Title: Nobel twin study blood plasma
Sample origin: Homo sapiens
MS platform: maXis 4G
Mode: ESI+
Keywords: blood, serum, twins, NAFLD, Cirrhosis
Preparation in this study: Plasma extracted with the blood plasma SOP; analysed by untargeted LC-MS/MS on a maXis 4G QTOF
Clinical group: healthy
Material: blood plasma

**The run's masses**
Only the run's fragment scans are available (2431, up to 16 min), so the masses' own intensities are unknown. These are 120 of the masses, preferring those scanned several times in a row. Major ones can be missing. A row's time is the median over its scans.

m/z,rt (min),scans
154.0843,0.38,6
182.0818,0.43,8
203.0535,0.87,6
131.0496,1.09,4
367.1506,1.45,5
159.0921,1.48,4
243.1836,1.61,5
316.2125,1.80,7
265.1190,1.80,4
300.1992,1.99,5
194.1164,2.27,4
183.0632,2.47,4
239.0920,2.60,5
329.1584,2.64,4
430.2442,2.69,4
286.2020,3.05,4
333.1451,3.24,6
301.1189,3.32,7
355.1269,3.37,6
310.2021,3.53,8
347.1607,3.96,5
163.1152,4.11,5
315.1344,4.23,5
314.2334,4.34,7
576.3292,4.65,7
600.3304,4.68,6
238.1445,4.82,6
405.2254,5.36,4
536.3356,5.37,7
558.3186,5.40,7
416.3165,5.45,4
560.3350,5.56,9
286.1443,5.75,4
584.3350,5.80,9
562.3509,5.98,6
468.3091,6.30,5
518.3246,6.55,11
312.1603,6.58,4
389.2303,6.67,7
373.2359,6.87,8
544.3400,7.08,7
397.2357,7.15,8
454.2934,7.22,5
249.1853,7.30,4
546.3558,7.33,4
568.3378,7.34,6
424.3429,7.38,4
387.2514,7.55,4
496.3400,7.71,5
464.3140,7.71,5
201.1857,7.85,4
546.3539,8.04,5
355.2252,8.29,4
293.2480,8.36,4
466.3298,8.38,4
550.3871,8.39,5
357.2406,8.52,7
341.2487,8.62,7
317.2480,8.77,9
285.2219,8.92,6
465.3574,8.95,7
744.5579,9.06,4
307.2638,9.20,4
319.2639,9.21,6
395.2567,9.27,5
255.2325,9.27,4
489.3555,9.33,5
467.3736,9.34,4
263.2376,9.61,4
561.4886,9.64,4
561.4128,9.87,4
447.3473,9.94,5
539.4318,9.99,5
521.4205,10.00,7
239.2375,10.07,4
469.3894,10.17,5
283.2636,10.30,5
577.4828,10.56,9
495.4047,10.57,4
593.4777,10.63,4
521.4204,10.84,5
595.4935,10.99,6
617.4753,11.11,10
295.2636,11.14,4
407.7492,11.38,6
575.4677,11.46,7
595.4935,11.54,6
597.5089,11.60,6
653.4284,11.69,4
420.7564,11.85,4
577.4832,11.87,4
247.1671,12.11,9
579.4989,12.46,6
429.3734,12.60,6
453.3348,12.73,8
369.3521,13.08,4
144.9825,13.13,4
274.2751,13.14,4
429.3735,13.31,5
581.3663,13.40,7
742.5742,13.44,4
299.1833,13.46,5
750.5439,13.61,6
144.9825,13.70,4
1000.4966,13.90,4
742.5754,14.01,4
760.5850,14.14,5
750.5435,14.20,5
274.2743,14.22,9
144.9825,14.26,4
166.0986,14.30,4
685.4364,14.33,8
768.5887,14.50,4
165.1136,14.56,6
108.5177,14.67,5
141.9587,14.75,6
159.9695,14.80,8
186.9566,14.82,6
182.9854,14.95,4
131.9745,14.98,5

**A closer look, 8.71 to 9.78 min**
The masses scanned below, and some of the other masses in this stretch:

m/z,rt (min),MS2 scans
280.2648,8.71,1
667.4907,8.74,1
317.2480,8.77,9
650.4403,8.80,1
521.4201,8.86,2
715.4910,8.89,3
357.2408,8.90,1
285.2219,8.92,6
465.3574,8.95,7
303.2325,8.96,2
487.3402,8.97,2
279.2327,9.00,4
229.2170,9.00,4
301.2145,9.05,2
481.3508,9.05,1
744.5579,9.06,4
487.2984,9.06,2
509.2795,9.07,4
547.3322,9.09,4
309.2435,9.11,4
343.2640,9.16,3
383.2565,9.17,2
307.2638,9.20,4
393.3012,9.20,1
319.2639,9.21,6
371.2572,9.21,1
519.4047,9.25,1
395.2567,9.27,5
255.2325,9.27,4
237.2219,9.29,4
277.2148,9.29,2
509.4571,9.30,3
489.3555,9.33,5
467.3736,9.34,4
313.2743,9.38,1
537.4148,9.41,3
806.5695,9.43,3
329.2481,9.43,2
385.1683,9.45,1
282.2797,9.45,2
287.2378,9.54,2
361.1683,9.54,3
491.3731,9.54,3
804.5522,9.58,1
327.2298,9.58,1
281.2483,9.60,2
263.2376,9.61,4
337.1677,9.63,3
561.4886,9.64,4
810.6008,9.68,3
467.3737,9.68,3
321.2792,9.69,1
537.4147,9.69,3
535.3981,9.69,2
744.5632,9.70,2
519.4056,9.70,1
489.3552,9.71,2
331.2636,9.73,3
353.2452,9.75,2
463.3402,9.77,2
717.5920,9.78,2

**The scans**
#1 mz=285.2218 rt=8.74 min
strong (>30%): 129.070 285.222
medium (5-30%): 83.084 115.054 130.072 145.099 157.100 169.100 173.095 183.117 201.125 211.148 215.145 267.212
Composition C20H29O+; not identified further.

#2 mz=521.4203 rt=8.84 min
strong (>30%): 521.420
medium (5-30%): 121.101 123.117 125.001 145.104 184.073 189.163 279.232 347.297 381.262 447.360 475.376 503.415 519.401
Low-mass fragments fit 123.117 C9H15+, 121.101 C9H13+. No formula scored well. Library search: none.

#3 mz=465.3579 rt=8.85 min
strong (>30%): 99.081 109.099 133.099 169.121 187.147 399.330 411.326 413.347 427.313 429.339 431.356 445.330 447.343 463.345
Neutral losses: 3 H2O to 411.326. Low-mass fragments fit 99.081 C6H11O+. No formula scored well. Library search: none.

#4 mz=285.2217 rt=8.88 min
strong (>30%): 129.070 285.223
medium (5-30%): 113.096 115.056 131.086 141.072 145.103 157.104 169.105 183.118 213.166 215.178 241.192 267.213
Composition C20H29O+; not identified further.

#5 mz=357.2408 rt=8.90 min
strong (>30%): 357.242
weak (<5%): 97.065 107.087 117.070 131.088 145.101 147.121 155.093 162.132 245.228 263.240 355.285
Composition C21H32F3O+; not identified further. A better scan would help confirm this.

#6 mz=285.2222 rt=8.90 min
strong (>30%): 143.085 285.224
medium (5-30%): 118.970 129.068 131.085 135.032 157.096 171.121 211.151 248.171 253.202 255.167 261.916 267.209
Low-mass fragments fit 143.085 C11H11+, 131.085 C10H11+. No formula scored well. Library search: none.

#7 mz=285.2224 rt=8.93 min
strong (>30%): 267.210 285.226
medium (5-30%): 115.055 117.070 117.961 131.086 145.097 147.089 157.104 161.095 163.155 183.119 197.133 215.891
Low-mass fragments fit 163.155 C6H19N4O+, 131.086 C10H11+, 117.070 C9H9+, 115.055 C9H7+. No formula scored well. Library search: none.

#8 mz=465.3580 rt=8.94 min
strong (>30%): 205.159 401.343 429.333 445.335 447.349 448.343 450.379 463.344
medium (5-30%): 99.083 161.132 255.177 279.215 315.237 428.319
Best ion formula, uncertain: C28H49O5+. Some main peaks are unassigned, so the spectrum may be mixed.

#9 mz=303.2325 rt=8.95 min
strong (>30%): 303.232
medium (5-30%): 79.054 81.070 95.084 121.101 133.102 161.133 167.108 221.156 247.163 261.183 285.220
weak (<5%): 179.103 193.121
Composition C20H31O2+; not identified further.

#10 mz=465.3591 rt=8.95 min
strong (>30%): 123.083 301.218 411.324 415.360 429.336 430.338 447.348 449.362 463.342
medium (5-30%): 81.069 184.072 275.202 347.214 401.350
Best ion formula, uncertain: C28H49O5+.

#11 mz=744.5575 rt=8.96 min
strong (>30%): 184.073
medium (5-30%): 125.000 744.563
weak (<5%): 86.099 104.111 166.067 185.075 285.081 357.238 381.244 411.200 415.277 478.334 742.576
Composition C41H79NO8P+; not identified further. Estimated probability 0.98. Class: Glycerophospholipids. A better scan would help confirm this.
Annotated peaks:
125.000 = C2H6O4P+
184.073 = C5H15NO4P+
744.563 = C41H79NO8P+ (precursor)

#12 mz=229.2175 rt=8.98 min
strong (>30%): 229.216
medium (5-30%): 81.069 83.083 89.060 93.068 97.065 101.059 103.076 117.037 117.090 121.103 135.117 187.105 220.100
Likely formula C14H28O2 ([M+H]+, ion C14H29O2+).

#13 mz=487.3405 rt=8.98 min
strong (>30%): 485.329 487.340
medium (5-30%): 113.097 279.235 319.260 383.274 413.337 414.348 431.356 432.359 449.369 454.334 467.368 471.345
Best ion formula, uncertain: C30H47O5+. A better scan would help confirm this.

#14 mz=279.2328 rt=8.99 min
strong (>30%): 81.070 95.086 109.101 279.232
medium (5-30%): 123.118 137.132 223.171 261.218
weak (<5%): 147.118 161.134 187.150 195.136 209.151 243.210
Likely the lipid FA 18:3 (C18H30O2, [M+H]+). Estimated probability 0.81.
Annotated peaks:
81.070 = C6H9+
95.086 = C7H11+
109.101 = C8H13+
123.118 = C9H15+
137.132 = C10H17+
161.134 = C12H17+
223.171 = C14H23O2+
243.210 = C18H27+
279.232 = C18H31O2+ (precursor)

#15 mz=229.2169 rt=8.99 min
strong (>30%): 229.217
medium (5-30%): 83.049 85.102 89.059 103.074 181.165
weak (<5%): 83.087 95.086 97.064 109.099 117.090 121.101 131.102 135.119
Composition C14H29O2+; not identified further. A better scan would help confirm this.

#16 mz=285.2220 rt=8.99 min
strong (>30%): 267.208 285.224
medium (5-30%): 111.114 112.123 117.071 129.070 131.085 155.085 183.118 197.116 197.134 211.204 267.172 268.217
Low-mass fragments fit 155.085 C12H11+, 131.085 C10H11+, 129.070 C10H9+, 117.071 C9H9+. No formula scored well. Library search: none.

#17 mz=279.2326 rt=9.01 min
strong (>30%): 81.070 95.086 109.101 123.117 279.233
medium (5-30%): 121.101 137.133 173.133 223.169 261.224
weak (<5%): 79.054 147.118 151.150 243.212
Likely the lipid FA 18:3 (C18H30O2, [M+H]+). Estimated probability 0.82.
Annotated peaks:
79.054 = C6H7+
81.070 = C6H9+
95.086 = C7H11+
109.101 = C8H13+
121.101 = C9H13+
123.117 = C9H15+
137.133 = C10H17+
223.169 = C14H23O2+
243.212 = C18H27+
279.233 = C18H31O2+ (precursor)

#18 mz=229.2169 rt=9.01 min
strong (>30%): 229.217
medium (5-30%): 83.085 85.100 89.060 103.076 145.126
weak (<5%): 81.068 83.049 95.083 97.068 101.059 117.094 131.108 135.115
Composition C14H29O2+; not identified further. A better scan would help confirm this.

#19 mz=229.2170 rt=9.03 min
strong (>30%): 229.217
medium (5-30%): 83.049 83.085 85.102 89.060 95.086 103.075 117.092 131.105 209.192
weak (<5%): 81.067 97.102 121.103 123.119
Likely formula C14H28O2 ([M+H]+, ion C14H29O2+). Estimated probability 0.94. Class: Fatty Acyls.
Annotated peaks:
83.049 = C5H7O+
83.085 = C6H11+
85.102 = C6H13+
95.086 = C7H11+
97.102 = C7H13+
103.075 = C5H11O2+
117.092 = C6H13O2+
229.217 = C14H29O2+ (precursor)

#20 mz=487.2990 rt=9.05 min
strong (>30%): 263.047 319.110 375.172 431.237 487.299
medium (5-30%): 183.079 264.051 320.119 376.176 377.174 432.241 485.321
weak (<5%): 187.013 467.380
[M+H]+ of C29H43O4P; best candidate, uncertain: CC(C)(C)c1cc2c(c(C(C)(C)C)c1)OP(=O)(O)Oc1c(cc(C(C)(C)C)cc1C(C)(C)C)C2. Estimated probability 0.55. Class: Organic phosphoric acids and derivatives.
Annotated peaks:
183.079 = C6H16O4P+
263.047 = C13H12O4P+
319.110 = C17H20O4P+
375.172 = C21H28O4P+
431.237 = C25H36O4P+
487.299 = C29H44O4P+ (precursor)
Possible structures for C29H43O4P [M+H]+ (probability):
CC(C)(C)c1cc2c(c(C(C)(C)C)c1)OP(=O)(O)Oc1c(cc(C(C)(C)C)cc1C(C)(C)C)C2, p=55%
COP1(=O)Oc2c(cc(C(C)(C)C)cc2C(C)(C)C)-c2cc(C(C)(C)C)cc(C(C)(C)C)c2O1, p=3%
CC(C)(C)c1cc(C(C)(C)C)c2cc1Cc1cc(c(C(C)(C)C)cc1C(C)(C)C)OP(=O)(O)O2, p=3%
none of these, p=39%

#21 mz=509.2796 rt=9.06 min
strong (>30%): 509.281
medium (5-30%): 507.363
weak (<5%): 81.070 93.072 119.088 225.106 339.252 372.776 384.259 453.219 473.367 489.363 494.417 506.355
Elutes with scan 20, and together they fit one molecule, C29H43O4P, as [M+H]+ there and [M+Na]+ here. So this ion is probably C29H43NaO4P+.

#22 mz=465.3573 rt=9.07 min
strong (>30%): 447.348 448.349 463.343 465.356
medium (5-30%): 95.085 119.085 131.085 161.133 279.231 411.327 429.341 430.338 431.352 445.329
Composition C28H49O5+; not identified further.

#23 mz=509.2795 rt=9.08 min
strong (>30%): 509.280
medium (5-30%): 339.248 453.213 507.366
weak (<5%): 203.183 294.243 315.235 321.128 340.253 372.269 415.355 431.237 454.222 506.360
Elutes with scan 20, and the two masses fit one molecule, C29H43O4P, as [M+H]+ there and [M+Na]+ here. So this ion is probably C29H43NaO4P+.

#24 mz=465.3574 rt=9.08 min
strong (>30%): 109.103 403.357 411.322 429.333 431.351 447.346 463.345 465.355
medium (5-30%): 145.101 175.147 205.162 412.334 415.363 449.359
Neutral losses: H2O to 447.346. Low-mass fragments fit 145.101 C11H13+. No formula scored well. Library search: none.

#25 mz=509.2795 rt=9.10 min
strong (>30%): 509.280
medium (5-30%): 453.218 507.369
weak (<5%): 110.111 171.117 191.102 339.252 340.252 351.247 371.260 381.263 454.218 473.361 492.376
Appears at about the same time as scan 20, and the two masses fit one molecule, C29H43O4P, as [M+H]+ there and [M+Na]+ here. So this ion is probably C29H43NaO4P+.

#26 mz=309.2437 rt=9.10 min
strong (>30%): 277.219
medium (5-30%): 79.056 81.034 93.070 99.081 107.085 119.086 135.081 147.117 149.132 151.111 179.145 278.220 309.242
Best ion formula, uncertain: C19H33O3+.

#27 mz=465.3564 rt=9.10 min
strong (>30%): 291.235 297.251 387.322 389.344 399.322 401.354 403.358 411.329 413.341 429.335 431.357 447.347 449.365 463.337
Neutral losses: H2O to 447.347, 2 H2O to 429.335. No formula scored well. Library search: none.

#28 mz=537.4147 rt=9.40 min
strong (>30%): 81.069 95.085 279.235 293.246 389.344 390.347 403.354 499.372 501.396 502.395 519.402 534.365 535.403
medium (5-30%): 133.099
Best ion formula, uncertain: C32H57O6+.

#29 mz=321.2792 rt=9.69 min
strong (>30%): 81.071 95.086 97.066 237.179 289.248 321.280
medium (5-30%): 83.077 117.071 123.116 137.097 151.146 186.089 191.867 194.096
[M+H]+ of C21H36O2; best candidate, uncertain: pregnanediol, CC(O)C1CCC2C3CCC4CC(O)CCC4(C)C3CCC12C. Some main peaks are unassigned, so the spectrum may be mixed.

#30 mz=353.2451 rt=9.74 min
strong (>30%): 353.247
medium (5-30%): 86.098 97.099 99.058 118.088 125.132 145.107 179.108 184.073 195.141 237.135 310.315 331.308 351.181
Low-mass fragments fit 125.132 C9H17+. No formula scored well. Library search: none.

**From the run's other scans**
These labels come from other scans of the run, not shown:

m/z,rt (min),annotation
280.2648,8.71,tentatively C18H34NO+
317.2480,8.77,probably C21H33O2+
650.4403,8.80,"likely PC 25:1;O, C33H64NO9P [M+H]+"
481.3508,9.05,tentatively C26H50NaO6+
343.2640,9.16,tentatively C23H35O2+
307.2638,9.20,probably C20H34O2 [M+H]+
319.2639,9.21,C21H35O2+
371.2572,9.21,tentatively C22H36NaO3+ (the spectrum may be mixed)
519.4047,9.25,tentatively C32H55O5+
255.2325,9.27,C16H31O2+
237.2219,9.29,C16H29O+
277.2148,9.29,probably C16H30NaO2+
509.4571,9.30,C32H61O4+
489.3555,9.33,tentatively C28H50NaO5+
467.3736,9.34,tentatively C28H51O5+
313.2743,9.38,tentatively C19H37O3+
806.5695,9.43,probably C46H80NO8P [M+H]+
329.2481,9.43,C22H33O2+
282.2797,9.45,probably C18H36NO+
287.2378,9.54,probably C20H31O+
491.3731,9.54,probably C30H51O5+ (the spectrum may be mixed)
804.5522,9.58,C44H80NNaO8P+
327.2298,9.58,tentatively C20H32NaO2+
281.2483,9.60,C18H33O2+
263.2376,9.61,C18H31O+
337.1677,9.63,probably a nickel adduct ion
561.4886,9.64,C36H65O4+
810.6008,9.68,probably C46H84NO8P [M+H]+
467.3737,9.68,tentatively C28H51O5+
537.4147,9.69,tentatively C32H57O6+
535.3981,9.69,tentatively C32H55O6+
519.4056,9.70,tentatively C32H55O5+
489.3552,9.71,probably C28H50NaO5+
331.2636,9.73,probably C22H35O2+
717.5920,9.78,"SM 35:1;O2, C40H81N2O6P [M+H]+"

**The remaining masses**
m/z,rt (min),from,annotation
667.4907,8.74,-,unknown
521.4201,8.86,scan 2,unknown
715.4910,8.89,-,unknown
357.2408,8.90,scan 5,probably C21H32F3O+
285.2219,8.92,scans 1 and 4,probably C20H29O+
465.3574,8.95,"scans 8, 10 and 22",tentatively C28H49O5+ (the spectrum may be mixed)
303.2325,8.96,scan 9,probably C20H31O2+
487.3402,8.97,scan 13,tentatively C30H47O5+
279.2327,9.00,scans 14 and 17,"likely FA 18:3, C18H30O2 [M+H]+"
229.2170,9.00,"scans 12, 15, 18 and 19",probably C14H28O2 [M+H]+
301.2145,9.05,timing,probably [M+Na]+ of the molecule that gives 279.2327 (likely FA 18:3)
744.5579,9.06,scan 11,probably C41H79NO8P+
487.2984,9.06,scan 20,"tentatively CC(C)(C)c1cc2c(c(C(C)(C)C)c1)OP(=O)(O)Oc1c(cc(C(C)(C)C)cc1C(C)(C)C)C2, C29H43O4P [M+H]+, usually a lab contaminant"
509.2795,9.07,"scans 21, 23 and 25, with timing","probably [M+Na]+ of the molecule that gives 487.2984 (C29H43O4P), usually a lab contaminant"
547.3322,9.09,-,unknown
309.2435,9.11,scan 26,tentatively C19H33O3+
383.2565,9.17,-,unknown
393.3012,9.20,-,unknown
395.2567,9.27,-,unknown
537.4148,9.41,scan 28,tentatively C32H57O6+
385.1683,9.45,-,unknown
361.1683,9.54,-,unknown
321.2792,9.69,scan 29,"tentatively pregnanediol, C21H36O2 [M+H]+ (the spectrum may be mixed)"
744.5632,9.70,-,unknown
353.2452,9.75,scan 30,unknown
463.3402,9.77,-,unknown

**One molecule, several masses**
- At 9.00 min, 2 masses probably come from one molecule, likely FA 18:3 (C18H30O2): 279.2327 [M+H]+ and 301.2145 [M+Na]+.
- At 9.06 min, 2 masses probably come from one molecule, tentatively CC(C)(C)c1cc2c(c(C(C)(C)C)c1)OP(=O)(O)Oc1c(cc(C(C)(C)C)cc1C(C)(C)C)C2 (C29H43O4P), usually a lab contaminant: 487.2984 [M+H]+ and 509.2795 [M+Na]+.